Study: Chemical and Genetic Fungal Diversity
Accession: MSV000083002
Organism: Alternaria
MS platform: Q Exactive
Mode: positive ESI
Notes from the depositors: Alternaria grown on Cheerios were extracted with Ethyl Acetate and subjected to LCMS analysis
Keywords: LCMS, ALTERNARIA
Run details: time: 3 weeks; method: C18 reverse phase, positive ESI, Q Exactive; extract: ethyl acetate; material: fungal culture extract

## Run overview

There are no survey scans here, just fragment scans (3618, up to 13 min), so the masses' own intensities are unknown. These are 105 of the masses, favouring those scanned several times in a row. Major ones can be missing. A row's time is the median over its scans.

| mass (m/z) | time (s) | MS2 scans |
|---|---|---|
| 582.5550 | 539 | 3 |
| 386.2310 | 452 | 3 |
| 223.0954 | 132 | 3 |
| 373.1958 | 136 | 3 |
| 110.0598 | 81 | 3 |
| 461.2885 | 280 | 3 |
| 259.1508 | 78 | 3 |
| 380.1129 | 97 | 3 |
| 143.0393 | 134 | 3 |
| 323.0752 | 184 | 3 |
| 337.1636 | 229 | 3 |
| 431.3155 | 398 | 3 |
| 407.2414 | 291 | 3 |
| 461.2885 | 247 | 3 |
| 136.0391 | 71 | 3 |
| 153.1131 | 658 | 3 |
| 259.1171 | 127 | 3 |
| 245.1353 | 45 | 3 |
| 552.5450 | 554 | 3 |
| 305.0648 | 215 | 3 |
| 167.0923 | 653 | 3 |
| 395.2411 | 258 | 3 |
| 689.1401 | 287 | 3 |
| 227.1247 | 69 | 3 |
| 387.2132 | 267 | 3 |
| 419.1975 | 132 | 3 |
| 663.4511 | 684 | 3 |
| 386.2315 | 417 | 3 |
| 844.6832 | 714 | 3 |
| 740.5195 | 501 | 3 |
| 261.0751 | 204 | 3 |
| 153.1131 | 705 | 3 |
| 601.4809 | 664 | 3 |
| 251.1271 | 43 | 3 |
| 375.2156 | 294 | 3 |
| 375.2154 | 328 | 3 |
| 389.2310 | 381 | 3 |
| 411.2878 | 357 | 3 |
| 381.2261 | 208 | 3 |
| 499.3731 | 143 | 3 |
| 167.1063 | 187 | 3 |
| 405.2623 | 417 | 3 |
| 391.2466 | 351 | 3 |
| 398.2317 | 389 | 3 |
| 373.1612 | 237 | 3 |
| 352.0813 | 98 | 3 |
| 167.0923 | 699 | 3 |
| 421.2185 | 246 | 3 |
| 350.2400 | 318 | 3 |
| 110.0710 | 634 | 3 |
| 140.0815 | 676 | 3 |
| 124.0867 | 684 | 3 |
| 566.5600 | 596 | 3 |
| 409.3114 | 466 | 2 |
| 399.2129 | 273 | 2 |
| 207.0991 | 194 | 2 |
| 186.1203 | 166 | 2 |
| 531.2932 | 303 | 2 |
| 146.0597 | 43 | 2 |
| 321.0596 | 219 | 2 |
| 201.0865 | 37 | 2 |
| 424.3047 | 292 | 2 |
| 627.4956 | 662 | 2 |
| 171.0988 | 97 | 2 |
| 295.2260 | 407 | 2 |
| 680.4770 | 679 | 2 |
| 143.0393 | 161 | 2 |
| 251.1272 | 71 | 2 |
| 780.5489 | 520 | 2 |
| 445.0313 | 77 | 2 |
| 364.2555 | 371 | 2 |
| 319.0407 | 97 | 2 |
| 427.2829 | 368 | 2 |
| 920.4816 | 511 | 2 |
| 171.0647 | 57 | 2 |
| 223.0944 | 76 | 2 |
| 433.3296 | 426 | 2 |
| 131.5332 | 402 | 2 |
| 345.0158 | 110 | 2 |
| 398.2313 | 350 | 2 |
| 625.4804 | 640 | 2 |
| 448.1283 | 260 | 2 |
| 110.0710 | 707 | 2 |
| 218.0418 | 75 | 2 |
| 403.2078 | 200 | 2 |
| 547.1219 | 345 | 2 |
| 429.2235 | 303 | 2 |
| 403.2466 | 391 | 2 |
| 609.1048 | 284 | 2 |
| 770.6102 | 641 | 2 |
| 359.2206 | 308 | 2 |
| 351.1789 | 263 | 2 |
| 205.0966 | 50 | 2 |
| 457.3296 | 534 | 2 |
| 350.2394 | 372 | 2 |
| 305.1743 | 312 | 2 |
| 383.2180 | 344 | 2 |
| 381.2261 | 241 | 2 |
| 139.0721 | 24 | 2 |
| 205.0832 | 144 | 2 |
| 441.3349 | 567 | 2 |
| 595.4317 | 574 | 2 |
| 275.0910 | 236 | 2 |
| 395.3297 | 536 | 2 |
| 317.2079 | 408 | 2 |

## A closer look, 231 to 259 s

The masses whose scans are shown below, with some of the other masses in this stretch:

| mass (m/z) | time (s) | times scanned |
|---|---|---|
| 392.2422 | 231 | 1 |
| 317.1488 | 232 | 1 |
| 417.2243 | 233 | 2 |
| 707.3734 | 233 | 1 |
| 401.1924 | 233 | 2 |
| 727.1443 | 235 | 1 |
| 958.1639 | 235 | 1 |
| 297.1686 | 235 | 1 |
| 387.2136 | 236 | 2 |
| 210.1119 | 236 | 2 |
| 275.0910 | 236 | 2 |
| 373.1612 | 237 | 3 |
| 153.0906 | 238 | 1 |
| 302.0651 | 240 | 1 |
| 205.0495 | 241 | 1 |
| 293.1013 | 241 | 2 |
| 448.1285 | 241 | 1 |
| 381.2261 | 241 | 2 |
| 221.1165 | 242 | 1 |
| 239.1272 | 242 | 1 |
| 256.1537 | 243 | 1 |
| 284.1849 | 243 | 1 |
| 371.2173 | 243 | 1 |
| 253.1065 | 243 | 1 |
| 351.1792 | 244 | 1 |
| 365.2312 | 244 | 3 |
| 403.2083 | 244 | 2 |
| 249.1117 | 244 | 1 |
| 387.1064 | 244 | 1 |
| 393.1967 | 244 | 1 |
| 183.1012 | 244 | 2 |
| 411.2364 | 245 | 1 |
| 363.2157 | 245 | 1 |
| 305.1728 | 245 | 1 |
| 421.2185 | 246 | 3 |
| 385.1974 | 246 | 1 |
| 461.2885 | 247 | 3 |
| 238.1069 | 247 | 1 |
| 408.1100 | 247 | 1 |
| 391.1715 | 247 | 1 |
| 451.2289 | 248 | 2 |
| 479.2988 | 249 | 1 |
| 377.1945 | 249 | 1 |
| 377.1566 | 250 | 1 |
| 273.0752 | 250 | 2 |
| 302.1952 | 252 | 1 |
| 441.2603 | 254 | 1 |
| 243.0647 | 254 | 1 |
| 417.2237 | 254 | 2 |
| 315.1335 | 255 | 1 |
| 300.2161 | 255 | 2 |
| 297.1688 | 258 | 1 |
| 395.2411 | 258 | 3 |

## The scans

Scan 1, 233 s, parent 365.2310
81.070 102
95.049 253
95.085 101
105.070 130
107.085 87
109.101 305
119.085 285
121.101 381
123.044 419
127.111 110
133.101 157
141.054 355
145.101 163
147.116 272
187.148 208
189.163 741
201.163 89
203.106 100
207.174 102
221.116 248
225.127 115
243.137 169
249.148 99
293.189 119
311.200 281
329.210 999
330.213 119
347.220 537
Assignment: The ion is C21H33O5+. Estimated probability 1.00.
Peak assignments: 347.220 = C21H31O4+; 329.210 = C21H29O3+; 311.200 = C21H27O2+; 293.189 = C21H25O+; 249.148 = C15H21O3+; 221.116 = C13H17O3+; 207.174 = C14H23O+; 203.106 = C13H15O2+; 201.163 = C15H21+; 189.163 = C14H21+; 187.148 = C14H19+; 147.116 = C11H15+; 145.101 = C11H13+; 141.054 = C7H9O3+; 133.101 = C10H13+; 127.111 = C8H15O+; 123.044 = C7H7O2+; 119.085 = C9H11+; 109.101 = C8H13+; 107.085 = C8H11+; 105.070 = C8H9+; 95.085 = C7H11+; 95.049 = C6H7O+; 81.070 = C6H9+

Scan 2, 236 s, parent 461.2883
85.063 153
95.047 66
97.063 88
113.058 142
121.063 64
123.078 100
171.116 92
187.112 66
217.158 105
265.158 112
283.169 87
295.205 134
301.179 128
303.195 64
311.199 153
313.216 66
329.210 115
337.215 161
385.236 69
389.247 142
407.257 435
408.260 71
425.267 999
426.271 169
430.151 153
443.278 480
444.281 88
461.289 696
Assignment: Ion C27H41O6+, likely [M+H]+ of C27H40O6; structure open. Estimated probability 0.77. Class: Steroids and steroid derivatives.
Peak assignments: 461.289 = C27H41O6+ (precursor); 443.278 = C27H39O5+; 425.267 = C27H37O4+; 407.257 = C27H35O3+; 389.247 = C27H33O2+; 385.236 = C24H33O4+; 329.210 = C21H29O3+; 313.216 = C21H29O2+; 311.199 = C21H27O2+; 303.195 = C19H27O3+; 301.179 = C19H25O3+; 295.205 = C21H27O+; 283.169 = C19H23O2+; 217.158 = C15H21O+; 187.112 = C13H15O+; 171.116 = C13H15+

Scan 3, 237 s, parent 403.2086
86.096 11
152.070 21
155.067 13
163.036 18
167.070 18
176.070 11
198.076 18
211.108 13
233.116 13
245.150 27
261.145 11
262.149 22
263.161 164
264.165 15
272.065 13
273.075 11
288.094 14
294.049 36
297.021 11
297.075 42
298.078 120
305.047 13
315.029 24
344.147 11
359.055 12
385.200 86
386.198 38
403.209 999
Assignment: Ion formula probably C21H32NaO6+.

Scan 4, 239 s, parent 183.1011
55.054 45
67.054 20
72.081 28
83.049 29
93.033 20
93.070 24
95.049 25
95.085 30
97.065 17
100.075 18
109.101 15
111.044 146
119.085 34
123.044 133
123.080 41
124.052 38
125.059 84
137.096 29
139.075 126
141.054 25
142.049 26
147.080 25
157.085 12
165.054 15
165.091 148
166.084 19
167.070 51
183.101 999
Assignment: Ion C10H15O3+, likely [M+H]+ of C10H14O3; structure open. Estimated probability 0.85.
Peak assignments: 183.101 = C10H15O3+ (precursor); 167.070 = C9H11O3+; 165.091 = C10H13O2+; 157.085 = C8H13O3+; 147.080 = C10H11O+; 141.054 = C7H9O3+; 139.075 = C8H11O2+; 137.096 = C9H13O+; 125.059 = C7H9O2+; 124.052 = C7H8O2+•; 123.080 = C8H11O+; 123.044 = C7H7O2+; 119.085 = C9H11+; 111.044 = C6H7O2+; 109.101 = C8H13+; 97.065 = C6H9O+; 95.085 = C7H11+; 95.049 = C6H7O+; 93.070 = C7H9+; 93.033 = C6H5O+; 83.049 = C5H7O+; 67.054 = C5H7+; 55.054 = C4H7+

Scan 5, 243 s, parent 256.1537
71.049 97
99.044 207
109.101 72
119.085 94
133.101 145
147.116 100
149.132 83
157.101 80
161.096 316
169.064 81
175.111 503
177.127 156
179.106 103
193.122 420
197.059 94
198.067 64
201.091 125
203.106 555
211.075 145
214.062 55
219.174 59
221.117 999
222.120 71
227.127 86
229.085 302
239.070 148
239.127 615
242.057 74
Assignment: Ion C13H22NO4+, likely [M+NH4]+ of C13H18O4; structure open. Estimated probability 0.95.
Structure candidates for C13H18O4 [M+NH4]+, most likely first: CC12CCC(O)(CC=CC3CC(=O)OC3C1)O2, p=0.06; CC12CCC(=O)C(CCC(=O)O)C1CCC2=O, p=0.05; none of these, p=0.89
Peak assignments: 239.127 = C13H19O4+; 227.127 = C12H19O4+; 221.117 = C13H17O3+; 203.106 = C13H15O2+; 193.122 = C12H17O2+; 179.106 = C11H15O2+; 177.127 = C12H17O+; 175.111 = C12H15O+; 161.096 = C11H13O+; 157.101 = C12H13+; 149.132 = C11H17+; 147.116 = C11H15+; 133.101 = C10H13+; 119.085 = C9H11+; 109.101 = C8H13+; 99.044 = C5H7O2+; 71.049 = C4H7O+

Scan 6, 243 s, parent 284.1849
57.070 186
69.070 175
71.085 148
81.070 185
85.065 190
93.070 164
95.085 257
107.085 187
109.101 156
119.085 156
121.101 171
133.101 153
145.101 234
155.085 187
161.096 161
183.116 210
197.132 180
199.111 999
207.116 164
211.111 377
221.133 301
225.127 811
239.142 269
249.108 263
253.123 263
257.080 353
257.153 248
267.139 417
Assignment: Ion C15H26NO4+, likely [M+NH4]+ of C15H22O4; structure open. Estimated probability 0.90.
Peak assignments: 199.111 = C14H15O+; 183.116 = C14H15+; 155.085 = C12H11+; 145.101 = C11H13+; 133.101 = C10H13+; 119.085 = C9H11+; 109.101 = C8H13+; 107.085 = C8H11+; 95.085 = C7H11+; 93.070 = C7H9+; 85.065 = C5H9O+; 81.070 = C6H9+; 71.085 = C5H11+; 69.070 = C5H9+; 57.070 = C4H9+

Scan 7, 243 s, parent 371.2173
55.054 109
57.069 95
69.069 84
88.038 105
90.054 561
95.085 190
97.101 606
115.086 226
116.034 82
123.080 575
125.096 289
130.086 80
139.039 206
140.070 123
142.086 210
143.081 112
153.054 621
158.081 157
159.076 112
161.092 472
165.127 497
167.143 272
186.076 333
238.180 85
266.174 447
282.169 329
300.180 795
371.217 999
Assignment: Ion formula probably C18H31N2O6+. Another ion of the same compound would help confirm this. Estimated probability 0.59.
Peak assignments: 371.217 = C18H31N2O6+ (precursor); 300.180 = C15H26NO5+; 282.169 = C15H24NO4+; 266.174 = C15H24NO3+; 238.180 = C14H24NO2+; 186.076 = C8H12NO4+; 167.143 = C11H19O+; 165.127 = C11H17O+; 161.092 = C6H13N2O3+; 159.076 = C6H11N2O3+; 158.081 = C7H12NO3+; 153.054 = C8H9O3+; 143.081 = C6H11N2O2+; 142.086 = C7H12NO2+; 140.070 = C7H10NO2+; 139.039 = C7H7O3+; 130.086 = C6H12NO2+; 125.096 = C8H13O+; 123.080 = C8H11O+; 116.034 = C4H6NO3+; 115.086 = C5H11N2O+; 97.101 = C7H13+; 95.085 = C7H11+; 90.054 = C3H8NO2+; 88.038 = C3H6NO2+; 69.069 = C5H9+; 57.069 = C4H9+; 55.054 = C4H7+

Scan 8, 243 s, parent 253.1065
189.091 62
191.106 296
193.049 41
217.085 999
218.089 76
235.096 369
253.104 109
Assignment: Ion C13H17O5+, likely [M+H]+ of C13H16O5; structure open. Estimated probability 0.98.
Peak assignments: 253.104 = C13H17O5+ (precursor); 235.096 = C13H15O4+; 217.085 = C13H13O3+; 193.049 = C10H9O4+; 191.106 = C12H15O2+; 189.091 = C12H13O2+

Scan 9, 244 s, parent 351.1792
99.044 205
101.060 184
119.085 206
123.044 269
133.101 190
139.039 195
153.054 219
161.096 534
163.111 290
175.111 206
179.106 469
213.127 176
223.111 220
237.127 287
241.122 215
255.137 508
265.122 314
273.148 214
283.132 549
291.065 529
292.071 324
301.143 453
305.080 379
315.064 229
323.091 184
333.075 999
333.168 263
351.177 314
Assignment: Ion C19H27O6+, likely [M+H]+ of C19H26O6; structure open. Estimated probability 0.81.
Structure candidates for C19H26O6 [M+H]+, most likely first: COC(=O)C(C)=CCCC(C)=CCC1(CC(=O)O)CC(=O)CCC1=O, p=0.07; C=C(CCC(=O)O)C1CCC2(C)OC3=C(CC12)C(=O)C(OC)CC3O (in silico), p=0.03; none of these, p=0.90
Peak assignments: 351.177 = C19H27O6+ (precursor); 333.168 = C19H25O5+; 301.143 = C18H21O4+; 283.132 = C18H19O3+; 273.148 = C17H21O3+; 265.122 = C18H17O2+; 255.137 = C17H19O2+; 241.122 = C16H17O2+; 237.127 = C17H17O+; 223.111 = C16H15O+; 213.127 = C15H17O+; 179.106 = C11H15O2+; 175.111 = C12H15O+; 163.111 = C11H15O+; 161.096 = C11H13O+; 153.054 = C8H9O3+; 139.039 = C7H7O3+; 133.101 = C10H13+; 123.044 = C7H7O2+; 119.085 = C9H11+; 101.060 = C5H9O2+; 99.044 = C5H7O2+

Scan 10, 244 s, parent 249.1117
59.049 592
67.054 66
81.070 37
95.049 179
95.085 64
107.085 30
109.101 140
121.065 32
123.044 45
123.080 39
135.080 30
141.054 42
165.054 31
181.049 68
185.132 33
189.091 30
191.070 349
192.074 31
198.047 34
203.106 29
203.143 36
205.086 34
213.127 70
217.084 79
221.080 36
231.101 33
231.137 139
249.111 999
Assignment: The ion is C14H17O4+. Estimated probability 1.00.
Peak assignments: 249.111 = C14H17O4+ (precursor); 231.101 = C14H15O3+; 221.080 = C12H13O4+; 205.086 = C12H13O3+; 203.106 = C13H15O2+; 191.070 = C11H11O3+; 189.091 = C12H13O2+; 181.049 = C9H9O4+; 165.054 = C9H9O3+; 141.054 = C7H9O3+; 135.080 = C9H11O+; 123.080 = C8H11O+; 123.044 = C7H7O2+; 121.065 = C8H9O+; 109.101 = C8H13+; 107.085 = C8H11+; 95.085 = C7H11+; 95.049 = C6H7O+; 81.070 = C6H9+; 67.054 = C5H7+; 59.049 = C3H7O+

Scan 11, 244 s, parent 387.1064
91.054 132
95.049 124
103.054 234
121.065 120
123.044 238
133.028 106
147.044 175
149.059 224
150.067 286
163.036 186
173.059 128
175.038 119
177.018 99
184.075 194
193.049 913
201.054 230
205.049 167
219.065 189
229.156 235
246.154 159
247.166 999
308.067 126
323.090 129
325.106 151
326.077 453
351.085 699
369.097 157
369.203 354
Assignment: Ion C20H19O8+, likely [M+H]+ of C20H18O8; structure open. Estimated probability 0.93.
Structure candidates for C20H18O8 [M+H]+, most likely first: DCA-CC, COc1cc(C2Oc3c(OC)cc(C=CC(=O)O)cc3C2C(=O)O)ccc1O, p=0.09; COc1cc(C=CC(=O)O)ccc1Oc1cc(C=CC(=O)O)cc(OC)c1O, p=0.04; none of these, p=0.87
Peak assignments: 369.097 = C20H17O7+; 351.085 = C20H15O6+; 326.077 = C18H14O6+•; 325.106 = C19H17O5+; 323.090 = C19H15O5+; 308.067 = C18H12O5+•; 219.065 = C12H11O4+; 205.049 = C11H9O4+; 201.054 = C12H9O3+; 193.049 = C10H9O4+; 177.018 = C9H5O4+; 175.038 = C10H7O3+; 173.059 = C11H9O2+; 150.067 = C9H10O2+•; 149.059 = C9H9O2+; 147.044 = C9H7O2+; 133.028 = C8H5O2+; 123.044 = C7H7O2+; 121.065 = C8H9O+; 103.054 = C8H7+; 95.049 = C6H7O+; 91.054 = C7H7+

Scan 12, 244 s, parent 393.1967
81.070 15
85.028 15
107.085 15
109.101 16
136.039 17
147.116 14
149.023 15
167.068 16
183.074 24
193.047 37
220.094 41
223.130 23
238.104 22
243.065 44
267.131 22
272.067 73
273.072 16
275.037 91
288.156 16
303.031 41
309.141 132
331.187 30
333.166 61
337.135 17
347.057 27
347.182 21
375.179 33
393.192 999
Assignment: Neutral losses: C4H8 to 337.135. Small ions: 147.116 C11H15+, 109.101 C8H13+, 107.085 C8H11+, 85.028 C4H5O2+, 81.070 C6H9+.

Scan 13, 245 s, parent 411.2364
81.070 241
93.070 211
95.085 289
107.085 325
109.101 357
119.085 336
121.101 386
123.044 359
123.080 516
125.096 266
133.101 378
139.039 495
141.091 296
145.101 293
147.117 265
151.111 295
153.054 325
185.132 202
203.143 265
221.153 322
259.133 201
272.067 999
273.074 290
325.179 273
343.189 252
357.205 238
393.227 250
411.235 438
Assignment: Ion C22H35O7+, likely [M+H]+ of C22H34O7; structure open. Estimated probability 0.85.
Peak assignments: 411.235 = C22H35O7+ (precursor); 393.227 = C22H33O6+; 357.205 = C22H29O4+; 343.189 = C21H27O4+; 325.179 = C21H25O3+; 221.153 = C14H21O2+; 203.143 = C14H19O+; 185.132 = C14H17+; 153.054 = C8H9O3+; 151.111 = C10H15O+; 147.117 = C11H15+; 145.101 = C11H13+; 141.091 = C8H13O2+; 139.039 = C7H7O3+; 133.101 = C10H13+; 125.096 = C8H13O+; 123.080 = C8H11O+; 123.044 = C7H7O2+; 119.085 = C9H11+; 109.101 = C8H13+; 107.085 = C8H11+; 95.085 = C7H11+; 93.070 = C7H9+; 81.070 = C6H9+

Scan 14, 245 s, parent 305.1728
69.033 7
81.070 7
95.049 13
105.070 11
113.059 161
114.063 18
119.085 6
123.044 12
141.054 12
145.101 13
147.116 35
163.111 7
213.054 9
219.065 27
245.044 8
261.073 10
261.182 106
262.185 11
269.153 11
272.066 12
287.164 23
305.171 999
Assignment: Ion formula probably C16H26NaO4+. Estimated probability 0.68.
Peak assignments: 305.171 = C16H26NaO4+ (precursor); 261.182 = C15H26NaO2+; 163.111 = C11H15O+; 147.116 = C11H15+; 145.101 = C11H13+; 141.054 = C7H9O3+; 123.044 = C7H7O2+; 119.085 = C9H11+; 113.059 = C6H9O2+; 105.070 = C8H9+; 95.049 = C6H7O+; 81.070 = C6H9+; 69.033 = C4H5O+

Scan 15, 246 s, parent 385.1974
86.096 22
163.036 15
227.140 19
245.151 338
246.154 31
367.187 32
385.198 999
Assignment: Ion C21H30NaO5+, likely [M+Na]+ of C21H30O5; structure open. Estimated probability 0.84.
Structure candidates for C21H30O5 [M+Na]+, most likely first: Talarolutin A, CC1CC(=O)C2=C(O1)OC1(C)CCC3C(C)(C)C(O)CC(=O)C3(C)C1C2, p=0.09; CC1CC(=O)C2=C(O1)OC1(C)CCC3(O)C(C)(C)CCC(=O)C3(C)C1C2, p=0.06; none of these, p=0.85
Peak assignments: 385.198 = C21H30NaO5+ (precursor); 367.187 = C21H28NaO4+; 245.151 = C14H22NaO2+; 227.140 = C14H20NaO+; 163.036 = C7H8NaO3+

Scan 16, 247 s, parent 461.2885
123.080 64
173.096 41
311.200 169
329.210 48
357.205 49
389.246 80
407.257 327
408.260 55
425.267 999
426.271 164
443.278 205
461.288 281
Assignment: Ion C27H41O6+, likely [M+H]+ of C27H40O6; structure open. Estimated probability 0.80.
Peak assignments: 461.288 = C27H41O6+ (precursor); 443.278 = C27H39O5+; 425.267 = C27H37O4+; 407.257 = C27H35O3+; 389.246 = C27H33O2+; 357.205 = C22H29O4+; 329.210 = C21H29O3+; 311.200 = C21H27O2+; 173.096 = C12H13O+; 123.080 = C8H11O+

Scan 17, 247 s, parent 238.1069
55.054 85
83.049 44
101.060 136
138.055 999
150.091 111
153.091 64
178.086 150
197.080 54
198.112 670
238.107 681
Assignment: Ion C12H16NO4+, likely [M]+ of C12H16NO4; structure open. Estimated probability 0.79.
Structure candidates for C12H16NO4 [M]+, most likely first: COC(=O)c1ccc[n+](CCCCC(=O)O)c1 (in silico), p=0.12; none of these, p=0.88
Peak assignments: 238.107 = C12H16NO4+ (precursor); 197.080 = C10H13O4+; 178.086 = C10H12NO2+; 153.091 = C9H13O2+; 150.091 = C9H12NO+; 138.055 = C7H8NO2+; 101.060 = C5H9O2+; 83.049 = C5H7O+; 55.054 = C4H7+

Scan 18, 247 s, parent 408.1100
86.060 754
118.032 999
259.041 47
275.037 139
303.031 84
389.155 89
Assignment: Ion formula probably C19H22NO7S+. Estimated probability 0.83.
Peak assignments: 303.031 = C15H11O5S+; 275.037 = C14H11O4S+; 259.041 = C14H11O3S+; 118.032 = C4H8NOS+; 86.060 = C4H8NO+

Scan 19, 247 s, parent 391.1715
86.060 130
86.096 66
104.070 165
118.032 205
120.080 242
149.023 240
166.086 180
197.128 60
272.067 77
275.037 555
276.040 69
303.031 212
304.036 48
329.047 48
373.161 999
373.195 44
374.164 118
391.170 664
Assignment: Neutral losses: H2O to 373.161. Small ions: 120.080 C8H10N+, 104.070 C4H10NO2+, 86.096 C5H12N+, 86.060 C4H8NO+. Commonly read as 120.080 (phenylalanine immonium), though other structures fit.

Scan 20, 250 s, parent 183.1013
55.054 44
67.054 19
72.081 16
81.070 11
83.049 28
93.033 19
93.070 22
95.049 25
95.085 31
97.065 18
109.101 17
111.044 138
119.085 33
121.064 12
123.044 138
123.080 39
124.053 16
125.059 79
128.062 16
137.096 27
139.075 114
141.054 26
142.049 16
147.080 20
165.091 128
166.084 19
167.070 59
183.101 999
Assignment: Ion C10H15O3+, likely [M+H]+ of C10H14O3; structure open. Estimated probability 0.86.
Peak assignments: 183.101 = C10H15O3+ (precursor); 167.070 = C9H11O3+; 165.091 = C10H13O2+; 147.080 = C10H11O+; 141.054 = C7H9O3+; 139.075 = C8H11O2+; 137.096 = C9H13O+; 128.062 = C10H8+•; 125.059 = C7H9O2+; 123.080 = C8H11O+; 123.044 = C7H7O2+; 121.064 = C8H9O+; 119.085 = C9H11+; 111.044 = C6H7O2+; 109.101 = C8H13+; 97.065 = C6H9O+; 95.085 = C7H11+; 95.049 = C6H7O+; 93.070 = C7H9+; 93.033 = C6H5O+; 83.049 = C5H7O+; 81.070 = C6H9+; 67.054 = C5H7+; 55.054 = C4H7+

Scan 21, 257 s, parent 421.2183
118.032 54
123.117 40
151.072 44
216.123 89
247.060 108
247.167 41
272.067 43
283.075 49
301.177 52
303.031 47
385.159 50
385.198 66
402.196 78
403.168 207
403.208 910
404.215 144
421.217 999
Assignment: Ion C21H34NaO7+, likely [M+Na]+ of C21H34O7; structure open. This scan alone may not settle the call. Estimated probability 0.89.
Peak assignments: 421.217 = C21H34NaO7+ (precursor); 403.208 = C21H32NaO6+; 301.177 = C17H26NaO3+; 247.167 = C14H24NaO2+; 151.072 = C7H12NaO2+; 123.117 = C9H15+

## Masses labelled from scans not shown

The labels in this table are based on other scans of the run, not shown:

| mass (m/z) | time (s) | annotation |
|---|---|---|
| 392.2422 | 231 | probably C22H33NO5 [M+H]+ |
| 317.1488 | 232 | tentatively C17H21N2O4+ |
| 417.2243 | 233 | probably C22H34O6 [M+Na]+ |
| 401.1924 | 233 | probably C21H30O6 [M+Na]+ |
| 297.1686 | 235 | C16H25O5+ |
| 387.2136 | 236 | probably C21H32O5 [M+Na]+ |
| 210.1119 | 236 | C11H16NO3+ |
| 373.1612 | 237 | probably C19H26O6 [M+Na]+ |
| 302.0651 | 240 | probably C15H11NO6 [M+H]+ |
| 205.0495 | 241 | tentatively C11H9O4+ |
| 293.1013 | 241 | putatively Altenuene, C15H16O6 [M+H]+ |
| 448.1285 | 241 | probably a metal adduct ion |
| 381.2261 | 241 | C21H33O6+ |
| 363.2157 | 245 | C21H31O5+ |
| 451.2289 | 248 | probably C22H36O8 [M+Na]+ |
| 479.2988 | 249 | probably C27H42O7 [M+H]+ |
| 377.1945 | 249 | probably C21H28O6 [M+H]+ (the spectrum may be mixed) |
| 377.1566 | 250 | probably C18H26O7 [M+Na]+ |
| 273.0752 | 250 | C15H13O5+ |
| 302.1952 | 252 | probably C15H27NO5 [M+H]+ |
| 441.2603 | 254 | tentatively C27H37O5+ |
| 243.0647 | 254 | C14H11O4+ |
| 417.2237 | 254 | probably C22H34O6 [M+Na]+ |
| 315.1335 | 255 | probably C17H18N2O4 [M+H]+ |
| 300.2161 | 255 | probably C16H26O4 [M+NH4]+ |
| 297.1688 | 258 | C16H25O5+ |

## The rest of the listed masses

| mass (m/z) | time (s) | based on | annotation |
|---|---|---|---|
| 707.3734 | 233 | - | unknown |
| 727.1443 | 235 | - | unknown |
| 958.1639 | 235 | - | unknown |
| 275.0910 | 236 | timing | probably [M+H-H2O]+ of the molecule that gives 293.1013 (putatively Altenuene) |
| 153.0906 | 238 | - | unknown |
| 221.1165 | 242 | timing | probably [M+H-H2O]+ of the molecule that gives 256.1537 (C13H18O4) |
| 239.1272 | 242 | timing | probably [M+H]+ of the molecule that gives 256.1537 (C13H18O4) |
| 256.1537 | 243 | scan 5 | probably C13H18O4 [M+NH4]+ |
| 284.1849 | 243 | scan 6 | probably C15H22O4 [M+NH4]+ |
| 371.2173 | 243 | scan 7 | tentatively C18H31N2O6+ |
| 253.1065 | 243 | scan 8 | probably C13H16O5 [M+H]+ |
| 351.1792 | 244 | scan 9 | probably C19H26O6 [M+H]+ |
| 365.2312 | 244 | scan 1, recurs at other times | C21H33O5+ (perhaps background, or a peak's tail) |
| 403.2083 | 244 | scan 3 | tentatively C21H32NaO6+ |
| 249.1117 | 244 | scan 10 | C14H17O4+ |
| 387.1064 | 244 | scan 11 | probably C20H18O8 [M+H]+ |
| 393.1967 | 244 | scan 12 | unknown |
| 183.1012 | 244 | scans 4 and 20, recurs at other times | probably C10H14O3 [M+H]+ (perhaps background, or a peak's tail) |
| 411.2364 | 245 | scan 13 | probably C22H34O7 [M+H]+ |
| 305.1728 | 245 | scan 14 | tentatively C16H26NaO4+ |
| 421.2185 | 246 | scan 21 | probably C21H34O7 [M+Na]+ |
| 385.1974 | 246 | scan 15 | probably C21H30O5 [M+Na]+ |
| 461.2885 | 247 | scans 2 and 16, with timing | probably [M+H-H2O]+ of the molecule that gives 479.2988 (C27H42O7) |
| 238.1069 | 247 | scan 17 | probably C12H16NO4 [M]+ |
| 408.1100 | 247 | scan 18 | tentatively C19H22NO7S+ |
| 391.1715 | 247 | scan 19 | unknown |
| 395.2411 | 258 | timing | probably [M+H]+ of the molecule that gives 417.2237 (C22H34O6) |

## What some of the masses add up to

- At 241 s, 2 masses probably come from one molecule, putatively Altenuene (C15H16O6): 293.1013 [M+H]+ and 275.0910 [M+H-H2O]+.
- At 243 s, 3 masses probably come from one molecule, C13H18O4: 256.1537 [M+NH4]+, 239.1272 [M+H]+ and 221.1165 [M+H-H2O]+.
- At 249 s, 2 masses probably come from one molecule, C27H42O7: 479.2988 [M+H]+ and 461.2885 [M+H-H2O]+.
- At 254 s, 2 masses probably come from one molecule, C22H34O6: 417.2237 [M+Na]+ and 395.2411 [M+H]+.